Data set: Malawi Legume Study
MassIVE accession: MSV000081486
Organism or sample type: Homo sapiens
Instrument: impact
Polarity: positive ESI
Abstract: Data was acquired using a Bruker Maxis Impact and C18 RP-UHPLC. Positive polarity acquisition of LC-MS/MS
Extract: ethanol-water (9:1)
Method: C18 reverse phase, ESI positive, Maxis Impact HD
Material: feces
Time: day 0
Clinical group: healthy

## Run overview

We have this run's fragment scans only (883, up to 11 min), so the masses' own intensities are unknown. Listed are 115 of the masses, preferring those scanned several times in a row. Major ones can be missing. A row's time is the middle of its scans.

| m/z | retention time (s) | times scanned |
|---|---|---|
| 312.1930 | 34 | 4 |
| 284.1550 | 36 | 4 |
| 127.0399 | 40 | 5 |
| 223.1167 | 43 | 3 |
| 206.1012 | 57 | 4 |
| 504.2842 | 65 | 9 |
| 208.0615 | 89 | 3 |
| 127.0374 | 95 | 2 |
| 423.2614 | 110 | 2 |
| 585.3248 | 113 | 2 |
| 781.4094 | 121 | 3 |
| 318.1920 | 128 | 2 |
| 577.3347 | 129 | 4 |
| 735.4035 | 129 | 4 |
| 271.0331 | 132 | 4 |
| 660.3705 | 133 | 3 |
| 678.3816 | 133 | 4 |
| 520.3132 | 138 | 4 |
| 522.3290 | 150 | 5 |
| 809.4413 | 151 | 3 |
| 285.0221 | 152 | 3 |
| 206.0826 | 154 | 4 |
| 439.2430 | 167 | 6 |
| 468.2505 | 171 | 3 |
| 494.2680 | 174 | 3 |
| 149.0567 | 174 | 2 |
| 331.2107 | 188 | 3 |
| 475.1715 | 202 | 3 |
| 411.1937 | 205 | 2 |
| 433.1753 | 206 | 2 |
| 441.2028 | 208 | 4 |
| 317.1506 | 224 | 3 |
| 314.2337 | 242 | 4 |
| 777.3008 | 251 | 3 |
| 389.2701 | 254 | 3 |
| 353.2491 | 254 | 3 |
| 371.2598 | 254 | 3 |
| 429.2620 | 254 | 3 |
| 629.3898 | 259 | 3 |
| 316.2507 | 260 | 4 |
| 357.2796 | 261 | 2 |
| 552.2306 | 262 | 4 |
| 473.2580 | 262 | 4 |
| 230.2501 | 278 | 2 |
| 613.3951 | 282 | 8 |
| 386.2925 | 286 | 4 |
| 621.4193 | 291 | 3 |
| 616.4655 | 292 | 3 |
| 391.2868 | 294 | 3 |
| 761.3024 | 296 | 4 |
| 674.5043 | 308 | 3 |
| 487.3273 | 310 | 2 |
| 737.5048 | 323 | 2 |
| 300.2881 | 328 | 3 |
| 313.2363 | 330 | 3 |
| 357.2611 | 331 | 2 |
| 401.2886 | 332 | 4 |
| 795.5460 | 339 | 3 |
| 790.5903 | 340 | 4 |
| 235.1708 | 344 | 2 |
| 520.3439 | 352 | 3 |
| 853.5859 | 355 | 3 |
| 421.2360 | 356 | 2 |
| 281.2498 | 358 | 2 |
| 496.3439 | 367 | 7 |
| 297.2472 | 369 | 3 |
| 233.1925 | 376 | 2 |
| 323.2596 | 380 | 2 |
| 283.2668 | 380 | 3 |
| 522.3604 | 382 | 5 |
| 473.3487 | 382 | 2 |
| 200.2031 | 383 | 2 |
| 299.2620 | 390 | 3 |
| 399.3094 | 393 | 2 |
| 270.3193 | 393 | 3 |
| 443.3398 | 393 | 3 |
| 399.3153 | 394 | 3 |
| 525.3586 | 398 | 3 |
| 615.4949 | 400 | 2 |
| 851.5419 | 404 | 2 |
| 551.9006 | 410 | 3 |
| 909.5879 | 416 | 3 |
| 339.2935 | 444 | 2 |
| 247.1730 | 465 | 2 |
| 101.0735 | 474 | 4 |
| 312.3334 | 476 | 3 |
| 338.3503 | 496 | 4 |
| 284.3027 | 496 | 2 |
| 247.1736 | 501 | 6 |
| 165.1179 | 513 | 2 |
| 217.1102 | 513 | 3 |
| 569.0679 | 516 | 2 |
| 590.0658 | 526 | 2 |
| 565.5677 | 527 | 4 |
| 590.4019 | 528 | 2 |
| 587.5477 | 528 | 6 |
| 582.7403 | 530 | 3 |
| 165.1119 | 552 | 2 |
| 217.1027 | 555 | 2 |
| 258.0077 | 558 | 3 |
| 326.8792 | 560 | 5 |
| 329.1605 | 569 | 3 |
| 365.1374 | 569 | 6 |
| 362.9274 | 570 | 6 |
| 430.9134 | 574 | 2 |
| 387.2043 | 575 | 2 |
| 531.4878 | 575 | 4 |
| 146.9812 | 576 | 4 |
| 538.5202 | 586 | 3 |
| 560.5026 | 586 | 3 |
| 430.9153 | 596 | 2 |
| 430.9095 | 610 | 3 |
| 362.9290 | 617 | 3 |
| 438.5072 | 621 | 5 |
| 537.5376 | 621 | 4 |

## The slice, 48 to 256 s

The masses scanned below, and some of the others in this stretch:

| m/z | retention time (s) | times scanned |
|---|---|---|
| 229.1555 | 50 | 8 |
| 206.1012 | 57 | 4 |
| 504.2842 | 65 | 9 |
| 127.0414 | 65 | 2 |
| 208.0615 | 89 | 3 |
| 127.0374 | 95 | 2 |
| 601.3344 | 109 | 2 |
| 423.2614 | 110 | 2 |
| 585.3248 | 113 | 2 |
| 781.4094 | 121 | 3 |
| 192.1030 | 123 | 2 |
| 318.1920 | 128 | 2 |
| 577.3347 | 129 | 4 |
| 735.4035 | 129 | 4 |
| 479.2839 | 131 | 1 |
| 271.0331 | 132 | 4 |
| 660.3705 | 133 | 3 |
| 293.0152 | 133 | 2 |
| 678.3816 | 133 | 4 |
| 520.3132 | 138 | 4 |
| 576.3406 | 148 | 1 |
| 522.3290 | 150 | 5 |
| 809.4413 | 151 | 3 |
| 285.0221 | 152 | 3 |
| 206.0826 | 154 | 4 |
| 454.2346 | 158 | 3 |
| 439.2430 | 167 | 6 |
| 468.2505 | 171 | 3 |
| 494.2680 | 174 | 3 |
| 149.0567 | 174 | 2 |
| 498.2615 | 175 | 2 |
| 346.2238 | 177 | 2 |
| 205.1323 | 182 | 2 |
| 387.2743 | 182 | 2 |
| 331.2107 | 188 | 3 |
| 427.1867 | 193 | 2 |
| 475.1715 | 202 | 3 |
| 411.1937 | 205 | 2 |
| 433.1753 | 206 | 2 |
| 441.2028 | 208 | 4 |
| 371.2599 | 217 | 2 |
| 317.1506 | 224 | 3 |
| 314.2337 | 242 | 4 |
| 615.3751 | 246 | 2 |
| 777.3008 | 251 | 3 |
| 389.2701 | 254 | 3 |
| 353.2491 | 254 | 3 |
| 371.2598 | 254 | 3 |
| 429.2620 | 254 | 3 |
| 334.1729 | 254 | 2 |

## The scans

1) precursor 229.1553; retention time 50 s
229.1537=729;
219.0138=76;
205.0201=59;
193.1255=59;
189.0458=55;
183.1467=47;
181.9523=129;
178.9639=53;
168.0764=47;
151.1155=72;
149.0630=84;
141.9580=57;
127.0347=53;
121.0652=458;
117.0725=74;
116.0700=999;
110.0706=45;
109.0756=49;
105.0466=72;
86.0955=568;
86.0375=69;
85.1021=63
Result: Ion C11H21N2O3+, likely [M+H]+ of C11H20N2O3; structure open. (p = 0.90). Class: Carboxylic acids and derivatives.
Assigned peaks:
- 229.1537 = precursor
- 121.0652 = C8H9O+
- 116.0700 = C5H10NO2+
- 109.0756 = C6H9N2+
- 86.0955 = C5H12N+
- 85.1021 = C6H13+

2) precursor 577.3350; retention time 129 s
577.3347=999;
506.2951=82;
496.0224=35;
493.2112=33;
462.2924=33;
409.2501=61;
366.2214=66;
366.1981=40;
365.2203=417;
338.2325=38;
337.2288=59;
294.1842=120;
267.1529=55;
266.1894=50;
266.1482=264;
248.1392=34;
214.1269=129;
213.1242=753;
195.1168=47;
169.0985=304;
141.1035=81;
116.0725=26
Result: Ion C28H45N6O7+, likely [M+H]+ of C28H44N6O7; structure open. (p = 0.94).
Assigned peaks:
- 506.2951 = C25H40N5O6+
- 462.2924 = C20H40N5O7+
- 409.2501 = C25H33N2O3+
- 366.1981 = C13H28N5O7+
- 337.2288 = C22H29N2O+
- 294.1842 = C20H24NO+
- 266.1894 = C19H24N+
- 248.1392 = C13H18N3O2+
- 213.1242 = C10H17N2O3+
- 195.1168 = C15H15+
- 169.0985 = C8H13N2O2+
- 141.1035 = C7H13N2O+
Chance of each structure for C28H44N6O7 [M+H]+:
- CC(N)C(=O)N1CCCC1C(=O)N1CCCC1C(=O)NC(C(=O)N1CCCC1C(=O)N1CCCC1C(=O)O)C(C)C (in silico) (19%)
- none of these (81%)

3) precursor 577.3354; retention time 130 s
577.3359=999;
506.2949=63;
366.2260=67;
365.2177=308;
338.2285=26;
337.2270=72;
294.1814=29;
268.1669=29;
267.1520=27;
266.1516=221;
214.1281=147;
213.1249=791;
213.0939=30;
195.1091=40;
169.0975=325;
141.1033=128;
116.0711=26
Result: Ion C28H45N6O7+, likely [M+H]+ of C28H44N6O7; structure open. (p = 0.95). Class: Polypeptides.
Assigned peaks:
- 577.3359 = precursor
- 506.2949 = C25H40N5O6+
- 365.2177 = C18H29N4O4+
- 337.2270 = C22H29N2O+
- 213.1249 = C10H17N2O3+
- 195.1091 = C5H15N4O4+
- 169.0975 = C8H13N2O2+
- 141.1033 = C7H13N2O+
Chance of each structure for C28H44N6O7 [M+H]+:
- CC(N)C(=O)N1CCCC1C(=O)N1CCCC1C(=O)NC(C(=O)N1CCCC1C(=O)N1CCCC1C(=O)O)C(C)C (in silico) (19%)
- none of these (81%)

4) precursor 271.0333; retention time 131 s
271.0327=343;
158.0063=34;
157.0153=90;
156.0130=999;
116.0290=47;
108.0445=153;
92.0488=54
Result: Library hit: sulfamethizole; C9H10N4O2S2; [M+H]+; Cc1nnc(NS(=O)(=O)c2ccc(N)cc2)s1. No standard was run, so an isomer is possible. (Benzene and substituted derivatives).
Assigned peaks:
- 271.0327 = precursor
- 108.0445 = C6H6NO+
- 92.0488 = C6H6N+

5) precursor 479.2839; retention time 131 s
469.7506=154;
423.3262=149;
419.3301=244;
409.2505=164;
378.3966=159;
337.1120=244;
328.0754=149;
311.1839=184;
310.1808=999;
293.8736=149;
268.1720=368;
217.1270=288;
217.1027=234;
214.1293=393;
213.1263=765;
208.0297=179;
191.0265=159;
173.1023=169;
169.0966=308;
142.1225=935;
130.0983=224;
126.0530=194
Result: Low-mass fragments fit 173.1023 C6H13N4O2+.

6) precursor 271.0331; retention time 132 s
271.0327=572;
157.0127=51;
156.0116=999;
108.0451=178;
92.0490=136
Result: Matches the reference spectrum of sulfamethizole. Formula C9H10N4O2S2, ion [M+H]+, structure Cc1nnc(NS(=O)(=O)c2ccc(N)cc2)s1. Regioisomers cannot be ruled out by MS2. (Benzene and substituted derivatives).
Assigned peaks:
- 271.0327 = precursor
- 156.0116 = C6H6NO2S+
- 108.0451 = C6H6NO+
- 92.0490 = C6H6N+

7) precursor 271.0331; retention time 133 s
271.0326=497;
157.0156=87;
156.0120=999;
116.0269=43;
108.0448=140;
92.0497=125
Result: Level 2: sulfamethizole | C9H10N4O2S2 | [M+H]+ | Cc1nnc(NS(=O)(=O)c2ccc(N)cc2)s1 No standard was run, so an isomer is possible.
Assigned peaks:
- 271.0326 = precursor
- 156.0120 = C6H6NO2S+
- 116.0269 = C3H6N3S+
- 108.0448 = C6H6NO+
- 92.0497 = C6H6N+

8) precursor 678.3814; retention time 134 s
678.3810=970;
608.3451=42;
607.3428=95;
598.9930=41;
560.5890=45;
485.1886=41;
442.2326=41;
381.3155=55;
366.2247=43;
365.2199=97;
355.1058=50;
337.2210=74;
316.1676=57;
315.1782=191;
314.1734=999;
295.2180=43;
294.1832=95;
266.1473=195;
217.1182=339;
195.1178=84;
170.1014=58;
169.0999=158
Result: Ion C32H52N7O9+, likely [M+H]+ of C32H51N7O9; structure open. (p = 0.93). Class: Polypeptides.
Assigned peaks:
- 678.3810 = precursor
- 607.3428 = C29H47N6O8+
- 381.3155 = C27H41O+
- 295.2180 = C20H27N2+
- 195.1178 = C15H15+
- 169.0999 = C13H13+
Chance of each structure for C32H51N7O9 [M+H]+:
- CC(N)C(=O)N1CCCC1C(=O)N1CCCC1C(=O)NC(C(=O)N1CCCC1C(=O)N1CCCC1C(=O)NC(C(=O)O)C(C)O)C(C)C (in silico) (20%)
- none of these (80%)

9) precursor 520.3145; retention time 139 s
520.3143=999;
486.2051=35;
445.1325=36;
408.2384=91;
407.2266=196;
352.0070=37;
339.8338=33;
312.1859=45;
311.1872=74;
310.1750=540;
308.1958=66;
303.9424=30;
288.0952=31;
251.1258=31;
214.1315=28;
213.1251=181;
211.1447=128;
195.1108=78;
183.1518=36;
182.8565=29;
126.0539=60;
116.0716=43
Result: Ion C26H42N5O6+, likely [M+H]+ of C26H41N5O6; structure open. (p = 0.91). Class: Polypeptides.
Assigned peaks:
- 520.3143 = precursor
- 407.2266 = C20H31N4O5+
- 312.1859 = C10H26N5O6+
- 310.1750 = C15H24N3O4+
- 308.1958 = C16H26N3O3+
- 288.0952 = C9H14N5O6+
- 213.1251 = C10H17N2O3+
- 211.1447 = C11H19N2O2+
- 116.0716 = C5H10NO2+
Chance of each structure for C26H41N5O6 [M+H]+:
- CCC(C)C(N)C(=O)N1CCCC1C(=O)N1CCCC1C(=O)N1CCCC1C(=O)N1CCCC1C(=O)O (in silico) (12%)
- CC(C)CC(N)C(=O)N1CCCC1C(=O)N1CCCC1C(=O)N1CCCC1C(=O)N1CCCC1C(=O)O (in silico) (8%)
- none of these (80%)

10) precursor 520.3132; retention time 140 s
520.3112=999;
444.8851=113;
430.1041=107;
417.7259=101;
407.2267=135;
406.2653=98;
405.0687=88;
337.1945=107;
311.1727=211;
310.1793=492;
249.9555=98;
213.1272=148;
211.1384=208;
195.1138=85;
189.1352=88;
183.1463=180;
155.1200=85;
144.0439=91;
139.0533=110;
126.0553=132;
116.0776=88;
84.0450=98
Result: Ion C26H42N5O6+, likely [M+H]+ of C26H41N5O6; structure open. This scan alone may not settle the call. (p = 0.92).
Assigned peaks:
- 520.3112 = precursor
- 407.2267 = C20H31N4O5+
- 406.2653 = C17H36N5O6+
- 311.1727 = C14H23N4O4+
- 310.1793 = C20H24NO2+
- 213.1272 = C15H17O+
- 195.1138 = C10H15N2O2+
- 189.1352 = C7H17N4O2+
- 144.0439 = C9H6NO+
- 139.0533 = C11H7+
- 126.0553 = C6H8NO2+
- 84.0450 = C4H6NO+
Chance of each structure for C26H41N5O6 [M+H]+:
- CCC(C)C(N)C(=O)N1CCCC1C(=O)N1CCCC1C(=O)N1CCCC1C(=O)N1CCCC1C(=O)O (in silico) (11%)
- CC(C)CC(N)C(=O)N1CCCC1C(=O)N1CCCC1C(=O)N1CCCC1C(=O)N1CCCC1C(=O)O (in silico) (7%)
- none of these (82%)

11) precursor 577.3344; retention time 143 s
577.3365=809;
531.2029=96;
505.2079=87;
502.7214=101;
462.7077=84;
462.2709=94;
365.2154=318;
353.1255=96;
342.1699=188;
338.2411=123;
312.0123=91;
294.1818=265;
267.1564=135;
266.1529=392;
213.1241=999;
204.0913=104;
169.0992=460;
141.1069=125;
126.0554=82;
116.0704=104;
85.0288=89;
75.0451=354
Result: Low-mass fragments fit 116.0704 C5H10NO2+, 85.0288 C4H5O2+, 75.0451 C3H7O2+.

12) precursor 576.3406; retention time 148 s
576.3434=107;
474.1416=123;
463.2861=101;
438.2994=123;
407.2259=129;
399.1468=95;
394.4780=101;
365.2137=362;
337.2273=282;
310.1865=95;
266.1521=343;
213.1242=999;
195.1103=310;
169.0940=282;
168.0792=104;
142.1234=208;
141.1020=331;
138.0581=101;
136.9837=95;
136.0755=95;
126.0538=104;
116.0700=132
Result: Low-mass fragments fit 142.1234 C8H16NO+, 116.0700 C5H10NO2+.

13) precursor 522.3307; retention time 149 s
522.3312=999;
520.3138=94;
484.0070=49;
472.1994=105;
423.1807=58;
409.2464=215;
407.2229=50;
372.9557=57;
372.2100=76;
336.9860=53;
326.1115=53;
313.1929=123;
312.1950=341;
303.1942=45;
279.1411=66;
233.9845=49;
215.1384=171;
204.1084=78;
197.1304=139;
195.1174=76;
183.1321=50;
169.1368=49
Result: Ion C26H44N5O6+, likely [M+H]+ of C26H43N5O6; structure open. (p = 0.89). Class: Polypeptides. This scan alone may not settle the call.
Assigned peaks:
- 522.3312 = precursor
- 326.1115 = C12H16N5O6+
- 312.1950 = C20H26NO2+
- 215.1384 = C10H19N2O3+
- 204.1084 = C6H14N5O3+
- 195.1174 = C15H15+
Chance of each structure for C26H43N5O6 [M+H]+:
- CCC(C)C(N)C(=O)N1CCCC1C(=O)N1CCCC1C(=O)N1CCCC1C(=O)NC(C(=O)O)C(C)C (in silico) (7%)
- CC(C)CC(N)C(=O)N1CCCC1C(=O)N1CCCC1C(=O)N1CCCC1C(=O)NC(C(=O)O)C(C)C (in silico) (6%)
- none of these (87%)

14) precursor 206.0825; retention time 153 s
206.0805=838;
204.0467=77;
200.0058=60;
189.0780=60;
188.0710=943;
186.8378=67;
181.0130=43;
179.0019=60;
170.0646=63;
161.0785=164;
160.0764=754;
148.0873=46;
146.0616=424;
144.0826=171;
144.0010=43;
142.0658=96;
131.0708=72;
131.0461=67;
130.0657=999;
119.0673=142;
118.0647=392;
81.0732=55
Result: Indolelactic acid, C11H11NO3, [M+H]+, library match (level 2). SMILES O=C(O)C(O)Cc1c[nH]c2ccccc12.
Assigned peaks:
- 206.0805 = precursor
- 188.0710 = C11H10NO2+
- 160.0764 = C10H10NO+
- 142.0658 = C10H8N+
- 130.0657 = C9H8N+ indolylmethyl (quinolinium)
- 118.0647 = C8H8N+

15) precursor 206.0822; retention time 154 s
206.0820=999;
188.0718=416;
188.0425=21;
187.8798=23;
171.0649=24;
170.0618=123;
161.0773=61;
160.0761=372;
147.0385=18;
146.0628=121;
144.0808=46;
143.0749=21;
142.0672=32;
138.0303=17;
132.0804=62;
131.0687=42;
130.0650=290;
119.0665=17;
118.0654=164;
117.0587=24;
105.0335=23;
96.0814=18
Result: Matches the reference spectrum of Indolelactic acid. Formula C11H11NO3, ion [M+H]+, structure O=C(O)C(O)Cc1c[nH]c2ccccc12. Compound class: Organoheterocyclic compounds / Indoles and derivatives.
Assigned peaks:
- 206.0820 = precursor
- 188.0718 = C11H10NO2+
- 160.0761 = C10H10NO+
- 144.0808 = C10H10N+
- 132.0804 = C9H10N+
- 130.0650 = C9H8N+ indolylmethyl (quinolinium)
- 118.0654 = C8H8N+

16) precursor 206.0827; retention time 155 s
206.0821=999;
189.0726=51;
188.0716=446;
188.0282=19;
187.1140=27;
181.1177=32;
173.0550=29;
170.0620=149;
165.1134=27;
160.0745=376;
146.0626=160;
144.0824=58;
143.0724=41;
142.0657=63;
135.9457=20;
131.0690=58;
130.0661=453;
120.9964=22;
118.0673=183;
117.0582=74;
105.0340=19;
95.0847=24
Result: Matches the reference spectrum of Indolelactic acid. Formula C11H11NO3, ion [M+H]+, structure O=C(O)C(O)Cc1c[nH]c2ccccc12. Regioisomers cannot be ruled out by MS2. Belongs to Indoles and derivatives.
Assigned peaks:
- 206.0821 = precursor
- 188.0716 = C11H10NO2+
- 160.0745 = C10H10NO+
- 142.0657 = C10H8N+
- 130.0661 = C9H8N+ indolylmethyl (quinolinium)

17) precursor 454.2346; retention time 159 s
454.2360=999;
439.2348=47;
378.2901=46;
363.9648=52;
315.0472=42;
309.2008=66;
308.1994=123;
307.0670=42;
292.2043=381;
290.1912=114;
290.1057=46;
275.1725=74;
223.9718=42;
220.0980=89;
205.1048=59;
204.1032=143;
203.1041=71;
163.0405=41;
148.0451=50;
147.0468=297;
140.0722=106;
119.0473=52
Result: Ion C25H32N3O5+, likely [M+H]+ of C25H31N3O5; structure open. (p = 0.93).
Assigned peaks:
- 454.2360 = precursor
- 290.1912 = C21H24N+
- 220.0980 = C12H14NO3+
- 204.1032 = C12H14NO2+
- 203.1041 = C8H15N2O4+
Chance of each structure for C25H31N3O5 [M+H]+:
- O=C(C=Cc1ccc(O)cc1)NCCCCNCCCNC(=O)C=Cc1ccc(O)c(O)c1 (in silico) (4%)
- O=C(C=Cc1ccc(O)c(O)c1)NCCCCNCCCNC(=O)C=Cc1cccc(O)c1 (in silico) (3%)
- Coumaroyl,Caffeoyl-spermidine, O=C(C=Cc1ccc(O)c(O)c1)NCCCCNCCCNC(=O)C=Cc1ccc(O)cc1 (in silico) (3%)
- none of these (90%)

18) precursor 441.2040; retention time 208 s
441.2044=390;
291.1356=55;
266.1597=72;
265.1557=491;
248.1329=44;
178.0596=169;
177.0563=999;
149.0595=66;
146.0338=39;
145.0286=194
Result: [M+H]+ of C24H28N2O6. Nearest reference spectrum Diferuloyl putrescine, COc1cc(C=CC(=O)NCCCCNC(=O)C=Cc2ccc(O)c(OC)c2)ccc1O; the fit is partial, so an isomer is as likely. (Phenols).
Assigned peaks:
- 441.2044 = precursor
- 291.1356 = C15H19N2O4+
- 265.1557 = C14H21N2O3+
- 149.0595 = C9H9O2+
- 145.0286 = C9H5O2+

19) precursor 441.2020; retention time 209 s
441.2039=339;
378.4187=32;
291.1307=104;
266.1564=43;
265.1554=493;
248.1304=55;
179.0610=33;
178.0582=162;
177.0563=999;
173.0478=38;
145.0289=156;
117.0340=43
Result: Level 3: C24H28N2O6 | [M+H]+ | Diferuloyl putrescine or isomer | COc1cc(C=CC(=O)NCCCCNC(=O)C=Cc2ccc(O)c(OC)c2)ccc1O. (Benzenoids / Phenols).
Assigned peaks:
- 441.2039 = precursor
- 265.1554 = C14H21N2O3+
- 145.0289 = C9H5O2+
- 117.0340 = C8H5O+

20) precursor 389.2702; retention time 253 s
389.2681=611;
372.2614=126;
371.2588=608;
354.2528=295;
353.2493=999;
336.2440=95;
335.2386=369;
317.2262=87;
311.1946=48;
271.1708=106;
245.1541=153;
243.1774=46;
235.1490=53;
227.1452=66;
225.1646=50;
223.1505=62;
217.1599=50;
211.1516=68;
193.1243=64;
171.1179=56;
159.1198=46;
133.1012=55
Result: Ion formula C24H37O4+; adduct and structure open. (p = 1.00). Class: Steroids and steroid derivatives. Possibly formed in the source.
Assigned peaks:
- 389.2681 = precursor
- 371.2588 = C24H35O3+
- 353.2493 = C24H33O2+
- 335.2386 = C24H31O+
- 317.2262 = C24H29+
- 271.1708 = C18H23O2+
- 245.1541 = C16H21O2+
- 225.1646 = C17H21+
- 217.1599 = C15H21O+
- 171.1179 = C13H15+
- 133.1012 = C10H13+

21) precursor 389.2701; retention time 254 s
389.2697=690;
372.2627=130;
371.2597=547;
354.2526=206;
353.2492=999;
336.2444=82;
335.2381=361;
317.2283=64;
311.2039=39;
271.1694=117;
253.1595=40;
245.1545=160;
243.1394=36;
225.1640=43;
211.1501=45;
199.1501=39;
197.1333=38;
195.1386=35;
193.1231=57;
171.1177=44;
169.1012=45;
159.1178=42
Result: Ion formula C24H37O4+; adduct and structure open. (p = 1.00). Class: Steroids and steroid derivatives. Possibly formed in the source.
Assigned peaks:
- 389.2697 = precursor
- 371.2597 = C24H35O3+
- 353.2492 = C24H33O2+
- 335.2381 = C24H31O+
- 317.2283 = C24H29+
- 271.1694 = C18H23O2+
- 245.1545 = C16H21O2+
- 225.1640 = C17H21+
- 193.1231 = C12H17O2+
- 171.1177 = C13H15+
- 169.1012 = C13H13+
- 159.1178 = C12H15+

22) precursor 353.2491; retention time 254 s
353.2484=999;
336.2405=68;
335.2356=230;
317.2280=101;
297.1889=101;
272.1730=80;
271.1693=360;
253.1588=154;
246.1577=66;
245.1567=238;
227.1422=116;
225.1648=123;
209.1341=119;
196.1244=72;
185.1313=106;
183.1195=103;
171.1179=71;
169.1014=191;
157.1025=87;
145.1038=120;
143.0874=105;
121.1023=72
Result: Ion formula C24H33O2+; adduct and structure open. Possibly formed in the source. (p = 1.00).
Assigned peaks:
- 353.2484 = precursor
- 335.2356 = C24H31O+
- 317.2280 = C24H29+
- 271.1693 = C18H23O2+
- 253.1588 = C18H21O+
- 227.1422 = C16H19O+
- 225.1648 = C17H21+
- 209.1341 = C16H17+
- 185.1313 = C14H17+
- 171.1179 = C13H15+
- 169.1014 = C13H13+
- 157.1025 = C12H13+
- 121.1023 = C9H13+

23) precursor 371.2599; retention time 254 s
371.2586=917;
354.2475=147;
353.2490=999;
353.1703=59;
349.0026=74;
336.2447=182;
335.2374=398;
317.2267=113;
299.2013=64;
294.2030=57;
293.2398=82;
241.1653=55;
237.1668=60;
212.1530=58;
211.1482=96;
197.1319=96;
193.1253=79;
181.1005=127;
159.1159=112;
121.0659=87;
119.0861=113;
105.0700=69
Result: Ion formula probably C24H35O3+. Possibly formed in the source. (p = 0.80).
Assigned peaks:
- 371.2586 = precursor
- 353.2490 = C24H33O2+
- 335.2374 = C24H31O+
- 317.2267 = C24H29+
- 299.2013 = C20H27O2+
- 211.1482 = C16H19+
- 197.1319 = C15H17+
- 181.1005 = C14H13+
- 159.1159 = C12H15+
- 121.0659 = C8H9O+
- 119.0861 = C9H11+
- 105.0700 = C8H9+

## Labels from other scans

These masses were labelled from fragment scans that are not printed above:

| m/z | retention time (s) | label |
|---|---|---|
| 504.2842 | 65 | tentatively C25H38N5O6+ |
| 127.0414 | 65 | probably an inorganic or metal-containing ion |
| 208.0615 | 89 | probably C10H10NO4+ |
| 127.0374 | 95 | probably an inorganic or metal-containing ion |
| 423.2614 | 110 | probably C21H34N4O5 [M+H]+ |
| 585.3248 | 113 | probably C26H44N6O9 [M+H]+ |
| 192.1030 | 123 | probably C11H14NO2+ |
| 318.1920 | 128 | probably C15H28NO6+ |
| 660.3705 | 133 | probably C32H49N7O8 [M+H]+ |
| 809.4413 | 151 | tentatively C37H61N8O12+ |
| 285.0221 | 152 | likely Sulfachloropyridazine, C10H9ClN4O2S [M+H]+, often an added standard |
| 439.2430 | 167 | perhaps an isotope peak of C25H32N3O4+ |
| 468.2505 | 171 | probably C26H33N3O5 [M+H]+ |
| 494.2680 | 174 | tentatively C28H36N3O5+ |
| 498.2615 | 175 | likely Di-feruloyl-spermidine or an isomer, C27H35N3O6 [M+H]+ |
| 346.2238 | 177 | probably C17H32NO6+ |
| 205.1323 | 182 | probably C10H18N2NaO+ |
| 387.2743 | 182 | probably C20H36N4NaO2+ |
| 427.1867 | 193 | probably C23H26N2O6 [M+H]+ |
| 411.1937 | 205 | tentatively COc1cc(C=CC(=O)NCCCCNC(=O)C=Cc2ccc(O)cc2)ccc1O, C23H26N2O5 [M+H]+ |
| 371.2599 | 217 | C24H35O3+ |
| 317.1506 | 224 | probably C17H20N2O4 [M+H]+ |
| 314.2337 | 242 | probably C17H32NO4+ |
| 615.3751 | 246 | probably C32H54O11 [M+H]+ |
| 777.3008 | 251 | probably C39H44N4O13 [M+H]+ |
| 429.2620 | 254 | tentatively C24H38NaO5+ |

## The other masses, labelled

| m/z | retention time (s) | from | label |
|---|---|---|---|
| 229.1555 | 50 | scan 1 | probably C11H20N2O3 [M+H]+ |
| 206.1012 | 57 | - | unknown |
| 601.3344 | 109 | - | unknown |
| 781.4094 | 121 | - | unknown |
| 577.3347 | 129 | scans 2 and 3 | probably C28H44N6O7 [M+H]+ |
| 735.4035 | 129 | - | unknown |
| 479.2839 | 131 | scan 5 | unknown |
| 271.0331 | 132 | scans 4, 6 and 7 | putatively sulfamethizole, C9H10N4O2S2 [M+H]+, often an added standard |
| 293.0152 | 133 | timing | probably [M+Na]+ of the molecule that gives 271.0331 (putatively sulfamethizole), often an added standard |
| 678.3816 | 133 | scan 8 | probably C32H51N7O9 [M+H]+ |
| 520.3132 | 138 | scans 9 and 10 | probably C26H41N5O6 [M+H]+ |
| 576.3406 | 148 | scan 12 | unknown |
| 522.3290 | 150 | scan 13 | probably C26H43N5O6 [M+H]+ |
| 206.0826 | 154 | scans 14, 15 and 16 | putatively Indolelactic acid, C11H11NO3 [M+H]+ |
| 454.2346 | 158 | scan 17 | probably C25H31N3O5 [M+H]+ |
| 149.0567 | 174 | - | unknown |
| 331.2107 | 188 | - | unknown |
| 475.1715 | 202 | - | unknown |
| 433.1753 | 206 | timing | probably [M+Na]+ of the molecule that gives 411.1937 (C23H26N2O5) |
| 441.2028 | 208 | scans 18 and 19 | tentatively Diferuloyl putrescine or an isomer, C24H28N2O6 [M+H]+ |
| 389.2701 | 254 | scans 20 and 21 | C24H37O4+ |
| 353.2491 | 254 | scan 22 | C24H33O2+ |
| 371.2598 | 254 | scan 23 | tentatively C24H35O3+ |
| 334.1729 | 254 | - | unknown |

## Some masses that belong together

- At 132 s, 2 masses probably come from one molecule, putatively sulfamethizole (C9H10N4O2S2), often an added standard: 271.0331 [M+H]+ and 293.0152 [M+Na]+.
- At 205 s, 2 masses probably come from one molecule, tentatively COc1cc(C=CC(=O)NCCCCNC(=O)C=Cc2ccc(O)cc2)ccc1O (C23H26N2O5): 411.1937 [M+H]+ and 433.1753 [M+Na]+.